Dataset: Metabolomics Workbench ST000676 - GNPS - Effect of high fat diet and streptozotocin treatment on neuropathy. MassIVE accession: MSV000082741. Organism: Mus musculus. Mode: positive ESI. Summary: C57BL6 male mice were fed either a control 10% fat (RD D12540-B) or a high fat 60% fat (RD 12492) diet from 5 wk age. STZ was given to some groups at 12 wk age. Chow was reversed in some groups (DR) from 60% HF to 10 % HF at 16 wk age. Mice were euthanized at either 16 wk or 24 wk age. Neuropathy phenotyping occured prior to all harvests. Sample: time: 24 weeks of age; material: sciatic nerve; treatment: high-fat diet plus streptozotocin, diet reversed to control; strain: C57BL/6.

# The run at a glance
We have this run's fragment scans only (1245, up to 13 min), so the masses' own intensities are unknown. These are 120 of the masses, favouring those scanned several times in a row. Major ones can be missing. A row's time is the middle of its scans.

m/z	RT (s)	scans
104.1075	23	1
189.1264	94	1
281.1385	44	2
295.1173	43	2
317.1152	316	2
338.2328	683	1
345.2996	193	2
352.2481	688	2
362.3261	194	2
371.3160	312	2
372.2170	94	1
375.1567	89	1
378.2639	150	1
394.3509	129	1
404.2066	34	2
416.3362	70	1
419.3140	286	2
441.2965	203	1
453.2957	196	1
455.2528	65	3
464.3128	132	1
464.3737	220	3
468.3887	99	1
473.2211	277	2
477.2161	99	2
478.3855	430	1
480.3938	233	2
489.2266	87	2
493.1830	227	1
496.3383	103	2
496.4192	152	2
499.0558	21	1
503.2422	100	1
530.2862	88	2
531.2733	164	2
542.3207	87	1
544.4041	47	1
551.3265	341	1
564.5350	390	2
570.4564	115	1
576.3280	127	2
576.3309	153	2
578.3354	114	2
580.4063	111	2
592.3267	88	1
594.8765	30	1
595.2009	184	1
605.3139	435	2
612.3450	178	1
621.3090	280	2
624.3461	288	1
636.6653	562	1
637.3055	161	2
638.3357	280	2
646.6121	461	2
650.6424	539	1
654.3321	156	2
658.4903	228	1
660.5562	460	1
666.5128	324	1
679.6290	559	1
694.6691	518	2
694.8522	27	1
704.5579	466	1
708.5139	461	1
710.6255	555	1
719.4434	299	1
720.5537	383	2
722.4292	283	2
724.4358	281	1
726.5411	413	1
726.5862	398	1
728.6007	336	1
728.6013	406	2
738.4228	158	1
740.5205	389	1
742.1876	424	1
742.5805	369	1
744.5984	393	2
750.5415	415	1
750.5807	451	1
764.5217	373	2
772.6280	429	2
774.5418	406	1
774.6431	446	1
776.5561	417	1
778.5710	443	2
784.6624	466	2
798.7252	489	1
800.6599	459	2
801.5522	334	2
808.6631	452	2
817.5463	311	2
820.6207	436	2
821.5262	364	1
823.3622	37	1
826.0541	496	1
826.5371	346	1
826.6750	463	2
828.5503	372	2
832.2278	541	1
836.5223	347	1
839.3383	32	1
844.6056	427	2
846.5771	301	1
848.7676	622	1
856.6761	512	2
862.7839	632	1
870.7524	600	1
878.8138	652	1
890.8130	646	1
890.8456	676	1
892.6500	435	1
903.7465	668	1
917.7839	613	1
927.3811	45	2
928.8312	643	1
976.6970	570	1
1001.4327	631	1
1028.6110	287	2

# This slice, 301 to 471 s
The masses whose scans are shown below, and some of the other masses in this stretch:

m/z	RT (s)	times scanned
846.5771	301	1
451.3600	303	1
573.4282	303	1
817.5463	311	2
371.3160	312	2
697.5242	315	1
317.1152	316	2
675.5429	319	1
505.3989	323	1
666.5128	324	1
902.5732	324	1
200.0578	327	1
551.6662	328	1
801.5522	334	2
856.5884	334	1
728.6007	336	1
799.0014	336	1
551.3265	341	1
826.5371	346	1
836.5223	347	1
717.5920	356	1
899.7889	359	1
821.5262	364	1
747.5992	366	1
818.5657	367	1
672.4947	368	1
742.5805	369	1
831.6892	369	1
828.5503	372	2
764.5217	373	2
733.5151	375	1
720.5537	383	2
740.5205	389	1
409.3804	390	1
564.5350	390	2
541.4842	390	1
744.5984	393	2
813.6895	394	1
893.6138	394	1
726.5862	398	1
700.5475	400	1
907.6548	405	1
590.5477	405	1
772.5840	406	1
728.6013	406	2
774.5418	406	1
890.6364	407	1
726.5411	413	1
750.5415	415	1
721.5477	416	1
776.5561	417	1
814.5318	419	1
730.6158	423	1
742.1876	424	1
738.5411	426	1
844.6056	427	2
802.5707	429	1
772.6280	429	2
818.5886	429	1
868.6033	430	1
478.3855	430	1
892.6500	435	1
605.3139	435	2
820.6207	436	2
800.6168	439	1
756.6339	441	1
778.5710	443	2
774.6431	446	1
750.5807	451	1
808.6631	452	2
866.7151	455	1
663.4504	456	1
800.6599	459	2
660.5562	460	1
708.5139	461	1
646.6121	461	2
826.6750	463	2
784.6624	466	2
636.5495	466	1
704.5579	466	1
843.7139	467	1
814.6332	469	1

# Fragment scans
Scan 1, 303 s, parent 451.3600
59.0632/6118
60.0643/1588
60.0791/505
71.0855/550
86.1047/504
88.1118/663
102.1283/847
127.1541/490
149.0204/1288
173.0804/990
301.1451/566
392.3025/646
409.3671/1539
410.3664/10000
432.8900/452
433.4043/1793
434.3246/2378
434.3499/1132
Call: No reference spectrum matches. No formula scored well. Fragments with one fitting formula: 102.1283 C6H16N+, 88.1118 C5H14N+, 71.0855 C5H11+.

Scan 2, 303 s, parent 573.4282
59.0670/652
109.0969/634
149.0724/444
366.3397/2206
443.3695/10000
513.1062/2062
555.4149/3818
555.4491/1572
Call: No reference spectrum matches. Ranked ion formulas (unconfirmed): C32H62O6P+, score 0.47.

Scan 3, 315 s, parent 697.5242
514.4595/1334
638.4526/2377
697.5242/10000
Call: [M+Na]+ of SM 32:1;O2, C37H75N2O6P. Estimated probability 0.96.
Peak formulas, by exact mass:
- 638.4526 = C34H66NNaO6P+ (C3H9N lost)
- 697.5242 = C37H75N2NaO6P+ precursor

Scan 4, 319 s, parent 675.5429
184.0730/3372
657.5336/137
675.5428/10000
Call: Appears at about the same time as scan 3, and together they fit one molecule, C37H75N2O6P, as [M+Na]+ there and [M+H]+ here. So this ion is probably C37H76N2O6P+.
Peak formulas, by exact mass:
- 184.0730 = C5H15NO4P+
- 657.5336 = C37H74N2O5P+ (H2O lost)
- 675.5428 = C37H76N2O6P+ precursor

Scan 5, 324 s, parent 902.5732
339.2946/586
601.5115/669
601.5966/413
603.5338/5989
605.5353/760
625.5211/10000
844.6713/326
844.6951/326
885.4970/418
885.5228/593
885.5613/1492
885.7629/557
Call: Best ion formula, uncertain: C47H85NO13P+. Estimated probability 0.76. Likely class: Glycerophospholipids.
Peak formulas, by exact mass:
- 603.5338 = C39H71O4+
- 605.5353 = C35H73O7+

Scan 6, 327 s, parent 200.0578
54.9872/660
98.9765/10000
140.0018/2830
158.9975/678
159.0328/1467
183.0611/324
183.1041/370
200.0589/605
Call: Likely calcium adduct ion: CaC7H14NO3+. Estimated probability 0.58.

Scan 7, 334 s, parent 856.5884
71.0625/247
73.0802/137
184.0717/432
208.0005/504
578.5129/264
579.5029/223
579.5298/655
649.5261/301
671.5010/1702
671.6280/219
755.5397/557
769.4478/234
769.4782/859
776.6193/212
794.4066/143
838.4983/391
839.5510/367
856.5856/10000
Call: The ion is best explained as C43H87NO13P+.
Peak formulas, by exact mass:
- 208.0005 = C5H7NO6P+
- 578.5129 = C36H68NO4+
- 649.5261 = C36H73O9+
- 755.5397 = C39H80O11P+
- 856.5856 = C43H87NO13P+ precursor

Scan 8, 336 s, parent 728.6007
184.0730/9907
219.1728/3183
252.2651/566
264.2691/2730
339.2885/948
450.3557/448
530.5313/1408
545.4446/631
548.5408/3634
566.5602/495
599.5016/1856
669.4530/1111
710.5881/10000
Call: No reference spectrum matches. No formula scored well. Neutral losses: H2O to 710.5881, C6H12O6 to 548.5408.

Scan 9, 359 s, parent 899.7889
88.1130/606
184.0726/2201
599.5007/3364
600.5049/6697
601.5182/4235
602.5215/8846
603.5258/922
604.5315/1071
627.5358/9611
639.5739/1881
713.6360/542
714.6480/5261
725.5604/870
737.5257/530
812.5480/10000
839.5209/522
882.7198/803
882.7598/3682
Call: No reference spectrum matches. No formula scored well. Neutral losses: NH3 to 882.7598. Fragments with one fitting formula: 88.1130 C5H14N+.

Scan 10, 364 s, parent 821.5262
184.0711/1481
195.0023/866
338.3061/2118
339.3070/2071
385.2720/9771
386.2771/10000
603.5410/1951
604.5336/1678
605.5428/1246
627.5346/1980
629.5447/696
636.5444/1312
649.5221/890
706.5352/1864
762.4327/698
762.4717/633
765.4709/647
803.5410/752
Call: Best ion formula, uncertain: C46H78O10P+. This scan alone may not settle the call.

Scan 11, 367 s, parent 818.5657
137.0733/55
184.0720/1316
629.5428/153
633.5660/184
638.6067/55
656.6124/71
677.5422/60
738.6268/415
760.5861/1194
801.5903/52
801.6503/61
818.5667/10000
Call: Precursor ion composition C47H81NO8P+; no structure assigned.
Peak formulas, by exact mass:
- 184.0720 = C5H15NO4P+
- 818.5667 = C47H81NO8P+ precursor

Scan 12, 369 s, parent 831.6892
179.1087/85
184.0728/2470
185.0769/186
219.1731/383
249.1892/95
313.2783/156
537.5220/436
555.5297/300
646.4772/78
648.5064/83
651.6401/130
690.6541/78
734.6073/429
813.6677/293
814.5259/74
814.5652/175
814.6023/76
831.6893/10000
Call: C47H96N2O7P+; most likely C47H95N2O7P as [M+H]+. No structure assigned. This scan alone may not settle the call. Estimated probability 0.77.
Peak formulas, by exact mass:
- 184.0728 = C5H15NO4P+
- 219.1731 = C15H23O+
- 537.5220 = C35H69O3+
- 734.6073 = C41H85NO7P+ (C6H11N lost)
- 831.6893 = C47H96N2O7P+ precursor

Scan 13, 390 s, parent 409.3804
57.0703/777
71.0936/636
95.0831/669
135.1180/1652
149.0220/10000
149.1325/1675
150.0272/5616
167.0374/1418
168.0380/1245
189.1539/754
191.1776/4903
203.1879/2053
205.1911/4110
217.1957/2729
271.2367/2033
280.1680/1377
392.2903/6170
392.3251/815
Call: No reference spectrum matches. No formula scored well. Fragments with one fitting formula: 149.1325 C11H17+, 57.0703 C4H9+.

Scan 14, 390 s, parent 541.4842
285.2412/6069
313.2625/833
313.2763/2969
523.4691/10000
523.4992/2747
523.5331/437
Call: C33H65O5+; most likely C33H64O5 as [M+H]+. No structure assigned. Estimated probability 0.98. Likely class: Glycerolipids.
Peak formulas, by exact mass:
- 285.2412 = C17H33O3+
- 523.4691 = C33H63O4+ (H2O lost)

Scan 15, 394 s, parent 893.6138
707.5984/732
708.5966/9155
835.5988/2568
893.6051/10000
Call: Best ion formula, uncertain: C50H87NO10P+. What was isolated is the M+1 isotope of that ion.

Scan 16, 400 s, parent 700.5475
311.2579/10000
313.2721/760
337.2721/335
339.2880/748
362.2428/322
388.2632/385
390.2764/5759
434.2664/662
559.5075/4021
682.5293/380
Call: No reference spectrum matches. Ranked ion formulas (unconfirmed): C43H74NO6+, score 0.42.

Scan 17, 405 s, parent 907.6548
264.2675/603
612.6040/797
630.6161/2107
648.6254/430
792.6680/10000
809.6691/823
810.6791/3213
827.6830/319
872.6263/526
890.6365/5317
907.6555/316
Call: C48H95N2O11S+; most likely C48H91NO11S as [M+NH4]+. No structure assigned. Estimated probability 0.98. Likely class: Sphingolipids.
Peak formulas, by exact mass:
- 264.2675 = C18H34N+
- 630.6161 = C42H80NO2+
- 648.6254 = C42H82NO3+
- 810.6791 = C48H92NO8+ (H3NO3S lost)
- 872.6263 = C48H90NO10S+ (H2O + NH3 lost)
- 890.6365 = C48H92NO11S+ (NH3 lost)
- 907.6555 = C48H95N2O11S+ precursor

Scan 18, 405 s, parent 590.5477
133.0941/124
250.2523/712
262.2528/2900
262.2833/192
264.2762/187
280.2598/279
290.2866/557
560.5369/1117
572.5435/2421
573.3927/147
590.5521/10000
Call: C38H72NO3+; most likely C38H71NO3 as [M+H]+. No structure assigned. Estimated probability 0.99.
Peak formulas, by exact mass:
- 250.2523 = C17H32N+
- 262.2528 = C18H32N+
- 560.5369 = C37H70NO2+ (CH2O lost)
- 572.5435 = C38H70NO2+ (H2O lost)
- 590.5521 = C38H72NO3+ precursor

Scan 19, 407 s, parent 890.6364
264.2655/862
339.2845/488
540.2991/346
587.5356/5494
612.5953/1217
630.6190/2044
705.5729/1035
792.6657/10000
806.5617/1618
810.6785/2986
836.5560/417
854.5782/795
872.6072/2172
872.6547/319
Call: C48H92NO11S+; most likely C48H91NO11S as [M+H]+. No structure assigned. Estimated probability 0.96. Likely class: Sphingolipids.
Peak formulas, by exact mass:
- 587.5356 = C39H71O3+
- 612.5953 = C38H78NO4+
- 630.6190 = C42H80NO2+
- 792.6657 = C48H90NO7+ (H2O4S lost)
- 806.5617 = C46H80NO8S+
- 810.6785 = C48H92NO8+ (SO3 lost)
- 872.6072 = C48H88O11S+•

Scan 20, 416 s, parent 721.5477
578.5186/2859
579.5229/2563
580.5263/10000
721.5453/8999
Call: Best ion formula, uncertain: C41H79NaO6P+. Another ion of the same compound would help confirm this.

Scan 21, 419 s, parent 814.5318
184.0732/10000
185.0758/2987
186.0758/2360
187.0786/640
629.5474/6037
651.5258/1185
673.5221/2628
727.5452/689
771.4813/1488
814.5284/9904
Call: Best ion formula, uncertain: C45H78NNaO8P+. Estimated probability 0.78. Likely class: Glycerophospholipids.
Peak formulas, by exact mass:
- 771.4813 = C42H71NNaO8P+•
- 814.5284 = C45H78NNaO8P+ precursor

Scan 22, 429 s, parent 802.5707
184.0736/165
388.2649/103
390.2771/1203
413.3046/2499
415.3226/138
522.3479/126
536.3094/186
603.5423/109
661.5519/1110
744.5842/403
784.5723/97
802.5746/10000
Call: Composition C47H81NO7P+; not identified further. Estimated probability 0.98. Likely class: Glycerophospholipids.
Peak formulas, by exact mass:
- 184.0736 = C5H15NO4P+
- 388.2649 = C27H34NO+
- 536.3094 = C29H47NO6P+
- 802.5746 = C47H81NO7P+ precursor

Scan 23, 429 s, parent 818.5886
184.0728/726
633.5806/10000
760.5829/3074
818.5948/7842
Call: C44H85NO10P+; most likely C44H84NO10P as [M+H]+. No structure assigned. Estimated probability 1.00. Likely class: Glycerophospholipids.
Peak formulas, by exact mass:
- 184.0728 = C5H15NO4P+
- 633.5806 = C41H77O4+
- 760.5829 = C42H83NO8P+ (C2H2O2 lost)
- 818.5948 = C44H85NO10P+ precursor

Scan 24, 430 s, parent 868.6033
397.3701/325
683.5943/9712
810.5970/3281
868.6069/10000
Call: C48H87NO10P+; most likely C48H86NO10P as [M+H]+. No structure assigned. Estimated probability 0.86. Likely class: Glycerophospholipids.
Peak formulas, by exact mass:
- 683.5943 = C45H79O4+
- 810.5970 = C46H85NO8P+ (C2H2O2 lost)
- 868.6069 = C48H87NO10P+ precursor

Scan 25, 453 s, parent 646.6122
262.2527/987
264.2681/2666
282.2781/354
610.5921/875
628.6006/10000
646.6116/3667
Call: Composition C42H80NO3+; not identified further. Estimated probability 0.99. Likely class: Sphingolipids.
Peak formulas, by exact mass:
- 262.2527 = C18H32N+
- 264.2681 = C18H34N+
- 610.5921 = C42H76NO+ (2 H2O lost)
- 628.6006 = C42H78NO2+ (H2O lost)
- 646.6116 = C42H80NO3+ precursor

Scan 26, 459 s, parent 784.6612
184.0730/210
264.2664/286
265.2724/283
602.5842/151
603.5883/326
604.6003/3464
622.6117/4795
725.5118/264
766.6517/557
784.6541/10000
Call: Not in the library, but it fragments like HexCer 40:0;O4 offset by -34.0055 = -H2O2. That gives C46H89NO8 ([M+H]+). The scaffold is a hypothesis.
Peak formulas, by exact mass:
- 264.2664 = C18H34N+
- 602.5842 = C40H76NO2+
- 604.6003 = C40H78NO2+
- 622.6117 = C40H80NO3+

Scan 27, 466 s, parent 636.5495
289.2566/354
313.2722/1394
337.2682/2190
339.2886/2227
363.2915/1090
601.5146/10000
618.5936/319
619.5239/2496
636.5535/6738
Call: C39H74NO5+; most likely C39H70O5 as [M+NH4]+. No structure assigned. Estimated probability 0.98. Likely class: Glycerolipids.
Peak formulas, by exact mass:
- 313.2722 = C19H37O3+
- 339.2886 = C21H39O3+
- 363.2915 = C23H39O3+
- 601.5146 = C39H69O4+ (H2O + NH3 lost)
- 636.5535 = C39H74NO5+ precursor

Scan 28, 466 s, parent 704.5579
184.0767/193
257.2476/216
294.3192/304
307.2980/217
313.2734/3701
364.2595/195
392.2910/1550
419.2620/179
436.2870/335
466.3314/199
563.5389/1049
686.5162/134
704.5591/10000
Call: Composition C39H79NO7P+; not identified further. Estimated probability 1.00. Likely class: Glycerophospholipids.
Peak formulas, by exact mass:
- 184.0767 = C12H10NO+
- 257.2476 = C16H33O2+
- 307.2980 = C21H39O+
- 313.2734 = C19H37O3+
- 364.2595 = C18H39NO4P+
- 392.2910 = C20H43NO4P+
- 466.3314 = C23H49NO6P+
- 563.5389 = C37H71O3+
- 704.5591 = C39H79NO7P+ precursor

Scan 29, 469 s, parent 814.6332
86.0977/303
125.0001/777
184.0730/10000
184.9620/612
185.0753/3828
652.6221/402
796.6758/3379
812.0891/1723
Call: [M+H]+ of PC 38:2, C46H88NO8P (rule-based lipid annotation).
Peak formulas, by exact mass:
- 125.0001 = C2H6O4P+
- 184.0730 = C5H15NO4P+
- 652.6221 = C41H82NO4+

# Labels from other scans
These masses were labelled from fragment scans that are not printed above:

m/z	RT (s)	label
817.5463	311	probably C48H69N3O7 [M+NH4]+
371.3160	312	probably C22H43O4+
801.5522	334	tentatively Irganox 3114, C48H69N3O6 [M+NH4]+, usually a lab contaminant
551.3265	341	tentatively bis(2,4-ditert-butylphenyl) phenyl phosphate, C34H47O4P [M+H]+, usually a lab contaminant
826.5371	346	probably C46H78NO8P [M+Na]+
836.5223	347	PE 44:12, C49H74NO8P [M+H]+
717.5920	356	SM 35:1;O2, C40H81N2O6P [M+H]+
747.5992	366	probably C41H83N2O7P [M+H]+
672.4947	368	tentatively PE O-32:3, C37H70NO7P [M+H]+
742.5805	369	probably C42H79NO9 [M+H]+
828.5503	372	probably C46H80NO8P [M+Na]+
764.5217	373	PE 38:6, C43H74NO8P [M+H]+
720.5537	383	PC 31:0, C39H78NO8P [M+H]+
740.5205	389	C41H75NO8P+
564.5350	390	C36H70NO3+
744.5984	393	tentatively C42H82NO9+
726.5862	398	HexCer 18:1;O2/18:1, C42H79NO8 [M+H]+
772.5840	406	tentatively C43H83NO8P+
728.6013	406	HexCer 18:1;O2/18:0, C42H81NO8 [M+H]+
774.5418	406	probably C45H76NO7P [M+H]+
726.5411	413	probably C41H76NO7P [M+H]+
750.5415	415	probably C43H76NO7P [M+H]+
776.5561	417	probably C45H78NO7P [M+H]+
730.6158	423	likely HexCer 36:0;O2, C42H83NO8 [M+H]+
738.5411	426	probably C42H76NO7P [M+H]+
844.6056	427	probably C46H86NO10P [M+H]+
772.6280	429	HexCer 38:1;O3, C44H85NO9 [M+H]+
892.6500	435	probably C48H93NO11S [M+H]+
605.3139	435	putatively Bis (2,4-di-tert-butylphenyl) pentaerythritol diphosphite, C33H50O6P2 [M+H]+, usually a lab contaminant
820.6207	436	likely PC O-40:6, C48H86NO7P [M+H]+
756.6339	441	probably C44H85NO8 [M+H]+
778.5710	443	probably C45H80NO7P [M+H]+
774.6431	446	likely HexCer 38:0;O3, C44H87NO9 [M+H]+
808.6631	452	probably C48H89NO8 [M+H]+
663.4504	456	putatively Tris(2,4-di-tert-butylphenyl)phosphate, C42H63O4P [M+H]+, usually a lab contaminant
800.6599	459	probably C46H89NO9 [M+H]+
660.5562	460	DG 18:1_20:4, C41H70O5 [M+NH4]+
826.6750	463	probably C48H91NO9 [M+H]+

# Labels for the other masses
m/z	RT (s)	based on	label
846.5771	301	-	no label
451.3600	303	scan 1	no label
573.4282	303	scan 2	no label
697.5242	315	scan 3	SM 32:1;O2, C37H75N2O6P [M+Na]+
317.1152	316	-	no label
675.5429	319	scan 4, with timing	probably [M+H]+ of the molecule that gives 697.5242 (SM 32:1;O2)
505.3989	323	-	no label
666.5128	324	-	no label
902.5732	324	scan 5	tentatively C47H85NO13P+
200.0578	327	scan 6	probably a calcium adduct ion
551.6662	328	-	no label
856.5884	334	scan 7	C43H87NO13P+
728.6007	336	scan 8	no label
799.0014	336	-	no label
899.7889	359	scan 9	no label
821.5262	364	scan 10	tentatively C46H78O10P+
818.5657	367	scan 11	C47H81NO8P+
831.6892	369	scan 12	probably C47H95N2O7P [M+H]+
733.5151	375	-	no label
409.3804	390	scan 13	no label
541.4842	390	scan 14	probably C33H64O5 [M+H]+
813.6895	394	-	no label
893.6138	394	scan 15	perhaps an isotope peak of C50H87NO10P+
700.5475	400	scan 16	no label
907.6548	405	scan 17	probably C48H91NO11S [M+NH4]+
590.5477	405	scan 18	probably C38H71NO3 [M+H]+
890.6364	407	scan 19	probably C48H91NO11S [M+H]+
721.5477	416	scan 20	tentatively C41H79NaO6P+
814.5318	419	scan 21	tentatively C45H78NNaO8P+
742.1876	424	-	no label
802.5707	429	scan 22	C47H81NO7P+
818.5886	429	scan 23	probably C44H84NO10P [M+H]+
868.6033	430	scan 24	probably C48H86NO10P [M+H]+
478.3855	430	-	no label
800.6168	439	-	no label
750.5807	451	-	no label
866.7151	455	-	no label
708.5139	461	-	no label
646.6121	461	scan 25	C42H80NO3+
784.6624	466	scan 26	probably C46H89NO8 [M+H]+
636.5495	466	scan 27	probably C39H70O5 [M+NH4]+
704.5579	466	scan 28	C39H79NO7P+
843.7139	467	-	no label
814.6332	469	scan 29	PC 38:2, C46H88NO8P [M+H]+

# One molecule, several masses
- At 315 s, 2 masses probably come from one molecule, SM 32:1;O2 (C37H75N2O6P): 697.5242 [M+Na]+ and 675.5429 [M+H]+.